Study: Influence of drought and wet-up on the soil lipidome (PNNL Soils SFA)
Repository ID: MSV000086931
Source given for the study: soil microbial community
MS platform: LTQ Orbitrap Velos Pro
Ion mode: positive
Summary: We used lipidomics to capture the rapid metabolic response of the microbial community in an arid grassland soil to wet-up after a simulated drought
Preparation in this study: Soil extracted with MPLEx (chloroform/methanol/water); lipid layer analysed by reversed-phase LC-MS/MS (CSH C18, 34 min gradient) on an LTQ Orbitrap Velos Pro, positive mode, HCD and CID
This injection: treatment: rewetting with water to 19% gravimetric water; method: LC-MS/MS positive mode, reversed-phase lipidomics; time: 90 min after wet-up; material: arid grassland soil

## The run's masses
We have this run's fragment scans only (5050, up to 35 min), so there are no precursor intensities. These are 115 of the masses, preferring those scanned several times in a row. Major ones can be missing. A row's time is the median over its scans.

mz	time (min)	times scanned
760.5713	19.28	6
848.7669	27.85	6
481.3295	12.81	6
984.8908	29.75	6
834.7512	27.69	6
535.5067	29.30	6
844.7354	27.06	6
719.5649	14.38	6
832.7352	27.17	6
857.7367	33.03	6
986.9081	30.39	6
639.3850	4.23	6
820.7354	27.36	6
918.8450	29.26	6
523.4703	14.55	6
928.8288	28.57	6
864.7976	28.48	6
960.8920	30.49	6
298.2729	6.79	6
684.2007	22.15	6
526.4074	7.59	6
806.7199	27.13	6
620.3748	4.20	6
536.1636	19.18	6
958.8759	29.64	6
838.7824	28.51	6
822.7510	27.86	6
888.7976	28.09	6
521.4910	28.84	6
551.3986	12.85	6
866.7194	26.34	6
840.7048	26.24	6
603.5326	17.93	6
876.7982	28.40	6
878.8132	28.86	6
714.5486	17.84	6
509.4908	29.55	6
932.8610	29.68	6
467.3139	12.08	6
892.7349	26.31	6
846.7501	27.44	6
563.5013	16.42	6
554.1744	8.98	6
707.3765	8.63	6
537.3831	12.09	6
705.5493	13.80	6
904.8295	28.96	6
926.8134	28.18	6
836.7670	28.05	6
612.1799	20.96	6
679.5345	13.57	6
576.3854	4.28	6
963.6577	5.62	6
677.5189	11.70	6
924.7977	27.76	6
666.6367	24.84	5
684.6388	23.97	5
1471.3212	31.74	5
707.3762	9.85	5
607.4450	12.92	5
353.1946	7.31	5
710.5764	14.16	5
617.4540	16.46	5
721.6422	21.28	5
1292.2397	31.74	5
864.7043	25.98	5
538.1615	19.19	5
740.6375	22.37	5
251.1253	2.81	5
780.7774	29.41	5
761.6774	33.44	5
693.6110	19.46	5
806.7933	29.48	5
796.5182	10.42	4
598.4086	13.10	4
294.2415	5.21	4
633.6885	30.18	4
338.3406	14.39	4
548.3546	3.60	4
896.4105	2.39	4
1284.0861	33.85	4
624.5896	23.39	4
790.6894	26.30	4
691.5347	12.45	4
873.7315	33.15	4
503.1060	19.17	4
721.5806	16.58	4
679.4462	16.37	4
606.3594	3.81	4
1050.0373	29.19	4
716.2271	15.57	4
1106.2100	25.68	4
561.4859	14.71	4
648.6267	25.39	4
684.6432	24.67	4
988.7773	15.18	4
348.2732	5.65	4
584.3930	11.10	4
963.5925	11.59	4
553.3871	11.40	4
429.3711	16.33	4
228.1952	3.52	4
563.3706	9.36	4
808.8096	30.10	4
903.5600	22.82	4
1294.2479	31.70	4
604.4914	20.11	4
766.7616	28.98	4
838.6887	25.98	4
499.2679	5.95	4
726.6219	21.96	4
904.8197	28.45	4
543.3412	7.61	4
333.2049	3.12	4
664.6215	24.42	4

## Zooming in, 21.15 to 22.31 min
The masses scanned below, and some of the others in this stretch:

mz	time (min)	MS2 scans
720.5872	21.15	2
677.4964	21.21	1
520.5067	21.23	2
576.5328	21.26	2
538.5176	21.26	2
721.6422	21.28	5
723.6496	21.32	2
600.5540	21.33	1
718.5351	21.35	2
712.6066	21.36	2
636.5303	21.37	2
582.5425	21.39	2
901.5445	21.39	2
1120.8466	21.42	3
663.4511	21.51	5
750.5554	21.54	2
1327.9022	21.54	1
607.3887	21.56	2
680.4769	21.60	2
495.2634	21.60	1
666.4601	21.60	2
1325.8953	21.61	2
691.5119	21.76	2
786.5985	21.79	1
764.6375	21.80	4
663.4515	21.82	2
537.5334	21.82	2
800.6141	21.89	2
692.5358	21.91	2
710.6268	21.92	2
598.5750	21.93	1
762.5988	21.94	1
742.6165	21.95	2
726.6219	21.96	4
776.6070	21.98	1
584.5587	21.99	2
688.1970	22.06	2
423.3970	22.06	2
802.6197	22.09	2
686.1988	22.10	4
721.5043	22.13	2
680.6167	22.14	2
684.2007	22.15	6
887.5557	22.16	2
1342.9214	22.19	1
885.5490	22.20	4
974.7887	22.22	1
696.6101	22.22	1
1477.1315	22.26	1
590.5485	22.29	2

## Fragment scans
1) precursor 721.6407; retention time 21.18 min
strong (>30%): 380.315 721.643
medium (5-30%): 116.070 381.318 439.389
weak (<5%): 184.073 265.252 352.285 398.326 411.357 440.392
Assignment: Fragments with one fitting formula: 116.070 C5H10NO2+. Candidate ion formulas, none certain: C44H85N2O5+, score 0.17. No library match.

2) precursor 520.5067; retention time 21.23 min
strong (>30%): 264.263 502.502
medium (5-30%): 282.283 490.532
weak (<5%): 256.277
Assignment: Tentative composition C34H66NO2+. A better scan would help confirm this. Some main peaks are unassigned, so the spectrum may be mixed.

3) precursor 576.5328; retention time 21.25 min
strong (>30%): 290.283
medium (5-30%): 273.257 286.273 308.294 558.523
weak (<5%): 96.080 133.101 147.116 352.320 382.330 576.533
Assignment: Likely the lipid Cer 37:3;O2 (C37H69NO3, [M+H]+). Confidence 0.86.
Fragment ions: 576.533 = precursor; 558.523 = C37H68NO2+ loss of H2O; 382.330 = C23H44NO3+; 352.320 = C22H42NO2+; 308.294 = C20H38NO+; 290.283 = C20H36N+; 286.273 = C17H36NO2+; 273.257 = C20H33+; 147.116 = C11H15+; 133.101 = C10H13+; 96.080 = C6H10N+

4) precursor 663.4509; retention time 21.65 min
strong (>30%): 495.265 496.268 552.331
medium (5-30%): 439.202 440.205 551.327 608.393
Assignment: Composition C42H64O4P+; not identified further. Some main peaks are unassigned, so the spectrum may be mixed.

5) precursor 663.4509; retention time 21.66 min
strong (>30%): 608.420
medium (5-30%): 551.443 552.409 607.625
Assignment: Composition C42H64O4P+; not identified further. A better scan would help confirm this.

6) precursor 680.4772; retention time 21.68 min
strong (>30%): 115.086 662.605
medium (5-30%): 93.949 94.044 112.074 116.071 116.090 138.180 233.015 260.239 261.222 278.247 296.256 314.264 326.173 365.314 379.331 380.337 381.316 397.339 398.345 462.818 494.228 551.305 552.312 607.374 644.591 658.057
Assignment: Fragments with one fitting formula: 116.071 C5H10NO2+, 115.086 C5H11N2O+. Formula: undetermined. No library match.

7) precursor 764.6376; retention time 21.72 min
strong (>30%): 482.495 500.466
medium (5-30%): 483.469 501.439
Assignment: A weak lead: HexCer 40:2;O2, C46H87NO8, [M+H-H2O]+. Confidence 0.61.
Fragment ions: 500.466 = C30H62NO4+

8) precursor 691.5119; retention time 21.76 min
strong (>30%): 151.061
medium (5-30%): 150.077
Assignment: Fragments with one fitting formula: 151.061 C6H7N4O+, 150.077 C6H8N5+. Formula: undetermined. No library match.

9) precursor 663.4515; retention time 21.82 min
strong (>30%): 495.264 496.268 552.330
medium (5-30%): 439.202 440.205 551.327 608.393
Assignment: Composition C42H64O4P+; not identified further. Some main peaks are unassigned, so the spectrum may be mixed.

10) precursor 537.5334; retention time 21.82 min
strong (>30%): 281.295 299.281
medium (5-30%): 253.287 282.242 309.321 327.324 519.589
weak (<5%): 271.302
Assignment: Tentative composition C34H69N2O2+. Confidence 0.78.
Fragment ions: 327.324 = C21H43O2+; 282.242 = C17H32NO2+; 281.295 = C18H37N2+; 253.287 = C18H37+

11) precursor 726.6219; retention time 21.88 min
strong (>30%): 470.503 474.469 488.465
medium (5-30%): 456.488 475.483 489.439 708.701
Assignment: Composition C43H84NO7+; not identified further. A better scan would help confirm this.

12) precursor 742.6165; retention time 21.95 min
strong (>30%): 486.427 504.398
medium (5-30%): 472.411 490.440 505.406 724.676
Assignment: Composition C43H84NO8+; not identified further. A better scan would help confirm this. Confidence 0.93.
Fragment ions: 505.406 = C28H57O7+

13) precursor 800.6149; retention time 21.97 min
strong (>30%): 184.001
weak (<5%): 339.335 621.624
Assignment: Tentative composition C45H87NO8P+. A better scan would help confirm this. Confidence 0.66.
Fragment ions: 184.001 = C3H7NO6P+

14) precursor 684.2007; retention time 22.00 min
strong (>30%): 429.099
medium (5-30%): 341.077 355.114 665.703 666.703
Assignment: Reads as siloxane background ion. A better scan would help confirm this. Confidence 0.93.

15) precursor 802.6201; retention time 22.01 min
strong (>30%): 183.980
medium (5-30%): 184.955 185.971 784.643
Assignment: Tentative composition C45H87NO8P+. What was isolated is the M+2 isotope of that ion.

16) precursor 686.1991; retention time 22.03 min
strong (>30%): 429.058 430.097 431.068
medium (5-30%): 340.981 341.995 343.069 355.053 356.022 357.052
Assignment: Reads as siloxane background ion. A better scan would help confirm this. Confidence 0.93.

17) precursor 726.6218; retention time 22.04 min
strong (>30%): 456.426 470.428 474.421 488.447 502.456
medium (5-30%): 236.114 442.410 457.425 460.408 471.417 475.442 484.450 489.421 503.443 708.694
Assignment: Composition C43H84NO7+; not identified further. A better scan would help confirm this.

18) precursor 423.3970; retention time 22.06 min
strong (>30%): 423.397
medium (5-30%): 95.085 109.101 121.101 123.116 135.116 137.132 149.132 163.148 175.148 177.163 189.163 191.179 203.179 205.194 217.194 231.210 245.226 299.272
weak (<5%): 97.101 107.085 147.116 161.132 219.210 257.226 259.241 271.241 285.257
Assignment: Tentative composition C31H51+. Confidence 0.81.
Fragment ions: 423.397 = precursor; 299.272 = C22H35+; 285.257 = C21H33+; 271.241 = C20H31+; 259.241 = C19H31+; 257.226 = C19H29+; 245.226 = C18H29+; 231.210 = C17H27+; 219.210 = C16H27+; 217.194 = C16H25+; 205.194 = C15H25+; 203.179 = C15H23+; 191.179 = C14H23+; 189.163 = C14H21+; 177.163 = C13H21+; 175.148 = C13H19+; 163.148 = C12H19+; 161.132 = C12H17+; 149.132 = C11H17+; 147.116 = C11H15+; 137.132 = C10H17+; 135.116 = C10H15+; 123.116 = C9H15+; 121.101 = C9H13+; 109.101 = C8H13+; 107.085 = C8H11+; 97.101 = C7H13+; 95.085 = C7H11+

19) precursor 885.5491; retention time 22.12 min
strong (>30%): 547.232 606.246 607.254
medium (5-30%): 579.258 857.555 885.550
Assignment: [M+H]+ of C55H72N4O6; a weak lead is Pheophytin-b, C=Cc1c(C)c2cc3nc(c4c5[nH]c(cc6nc(cc1[nH]2)C(C=O)=C6CC)c(C)c5C(=O)C4C(=O)OC)C(CCC(=O)OCC=C(C)CCCC(C)CCCC(C)CCCC(C)C)C3C or something close to it. Confidence 0.67.
Fragment ions: 885.550 = precursor; 857.555 = C54H73N4O5+ loss of CO; 607.254 = C35H35N4O6+; 606.246 = C35H34N4O6+•; 579.258 = C34H35N4O5+; 547.232 = C33H31N4O4+

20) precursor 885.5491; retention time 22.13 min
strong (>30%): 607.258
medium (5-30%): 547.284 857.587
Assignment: C55H73N4O6+; most likely C55H72N4O6 as [M+H]+. No structure assigned.

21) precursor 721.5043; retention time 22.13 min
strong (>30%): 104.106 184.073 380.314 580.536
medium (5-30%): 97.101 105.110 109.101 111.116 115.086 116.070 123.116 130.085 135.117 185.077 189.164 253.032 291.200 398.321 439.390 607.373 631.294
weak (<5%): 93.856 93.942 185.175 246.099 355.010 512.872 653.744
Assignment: Fragments with one fitting formula: 135.117 C10H15+, 123.116 C9H15+, 116.070 C5H10NO2+, 115.086 C5H11N2O+, 111.116 C8H15+, 109.101 C8H13+, 104.106 C5H14NO+, 97.101 C7H13+. Commonly read as 104.106 (choline), though other structures fit. Formula: undetermined. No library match.

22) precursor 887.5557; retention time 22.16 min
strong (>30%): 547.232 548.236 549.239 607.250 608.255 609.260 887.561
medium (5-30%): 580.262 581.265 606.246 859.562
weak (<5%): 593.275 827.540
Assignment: Tentative composition C55H73N4O6+. What was isolated is the M+2 isotope of that ion.

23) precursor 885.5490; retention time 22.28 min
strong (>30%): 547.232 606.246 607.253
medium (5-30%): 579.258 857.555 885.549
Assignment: [M+H]+ of C55H72N4O6; a weak lead is Pheophytin-b, C=Cc1c(C)c2cc3nc(c4c5[nH]c(cc6nc(cc1[nH]2)C(C=O)=C6CC)c(C)c5C(=O)C4C(=O)OC)C(CCC(=O)OCC=C(C)CCCC(C)CCCC(C)CCCC(C)C)C3C or something close to it. Confidence 0.67. Likely class: Tetrapyrroles and derivatives.
Fragment ions: 885.549 = precursor; 857.555 = C54H73N4O5+ loss of CO; 607.253 = C35H35N4O6+; 606.246 = C35H34N4O6+•; 579.258 = C34H35N4O5+; 547.232 = C33H31N4O4+

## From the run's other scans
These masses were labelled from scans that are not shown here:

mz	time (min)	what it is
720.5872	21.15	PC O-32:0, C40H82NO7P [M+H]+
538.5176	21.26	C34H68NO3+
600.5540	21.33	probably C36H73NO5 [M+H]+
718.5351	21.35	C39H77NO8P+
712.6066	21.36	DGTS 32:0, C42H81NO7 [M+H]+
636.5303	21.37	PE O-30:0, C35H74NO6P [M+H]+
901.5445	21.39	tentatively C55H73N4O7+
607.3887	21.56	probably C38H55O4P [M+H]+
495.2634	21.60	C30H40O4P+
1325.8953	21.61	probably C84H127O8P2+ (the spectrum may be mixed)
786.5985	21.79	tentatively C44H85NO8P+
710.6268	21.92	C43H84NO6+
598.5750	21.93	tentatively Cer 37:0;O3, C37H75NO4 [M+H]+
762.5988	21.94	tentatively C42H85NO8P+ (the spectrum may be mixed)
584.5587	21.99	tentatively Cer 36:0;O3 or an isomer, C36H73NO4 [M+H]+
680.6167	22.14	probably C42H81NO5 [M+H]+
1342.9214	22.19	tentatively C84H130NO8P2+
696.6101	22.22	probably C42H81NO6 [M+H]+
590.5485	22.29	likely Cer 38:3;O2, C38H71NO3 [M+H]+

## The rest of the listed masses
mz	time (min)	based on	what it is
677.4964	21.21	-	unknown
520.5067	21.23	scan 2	tentatively C34H66NO2+ (the spectrum may be mixed)
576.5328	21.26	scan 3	likely Cer 37:3;O2, C37H69NO3 [M+H]+
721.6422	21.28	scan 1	unknown
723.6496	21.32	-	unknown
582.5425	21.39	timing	probably [M+H-H2O]+ of the molecule that gives 600.5540 (C36H73NO5)
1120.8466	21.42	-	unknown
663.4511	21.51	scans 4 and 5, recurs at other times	probably C42H64O4P+ (the spectrum may be mixed) (perhaps background, or a peak's tail)
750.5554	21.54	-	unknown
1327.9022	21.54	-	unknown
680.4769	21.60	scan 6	unknown
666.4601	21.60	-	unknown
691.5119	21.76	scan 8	unknown
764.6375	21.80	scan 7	tentatively HexCer 40:2;O2, C46H87NO8 [M+H-H2O]+
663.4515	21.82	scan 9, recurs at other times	probably C42H64O4P+ (the spectrum may be mixed) (perhaps background, or a peak's tail)
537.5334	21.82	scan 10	tentatively C34H69N2O2+
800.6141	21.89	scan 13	tentatively C45H87NO8P+
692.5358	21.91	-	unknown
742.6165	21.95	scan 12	probably C43H84NO8+
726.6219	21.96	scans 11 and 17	probably C43H84NO7+
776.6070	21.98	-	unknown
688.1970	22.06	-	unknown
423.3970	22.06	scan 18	tentatively C31H51+
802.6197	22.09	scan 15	perhaps an isotope peak of C45H87NO8P+
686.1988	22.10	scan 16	probably a siloxane background ion
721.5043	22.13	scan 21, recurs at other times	unknown (perhaps background, or a peak's tail)
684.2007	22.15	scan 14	probably a siloxane background ion
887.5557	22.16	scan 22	perhaps an isotope peak of C55H73N4O6+
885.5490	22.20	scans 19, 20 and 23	tentatively Pheophytin-b or an isomer, C55H72N4O6 [M+H]+
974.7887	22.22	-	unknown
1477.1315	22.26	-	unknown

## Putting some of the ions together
- At 21.33 min, 2 masses probably come from one molecule, C36H73NO5: 600.5540 [M+H]+ and 582.5425 [M+H-H2O]+.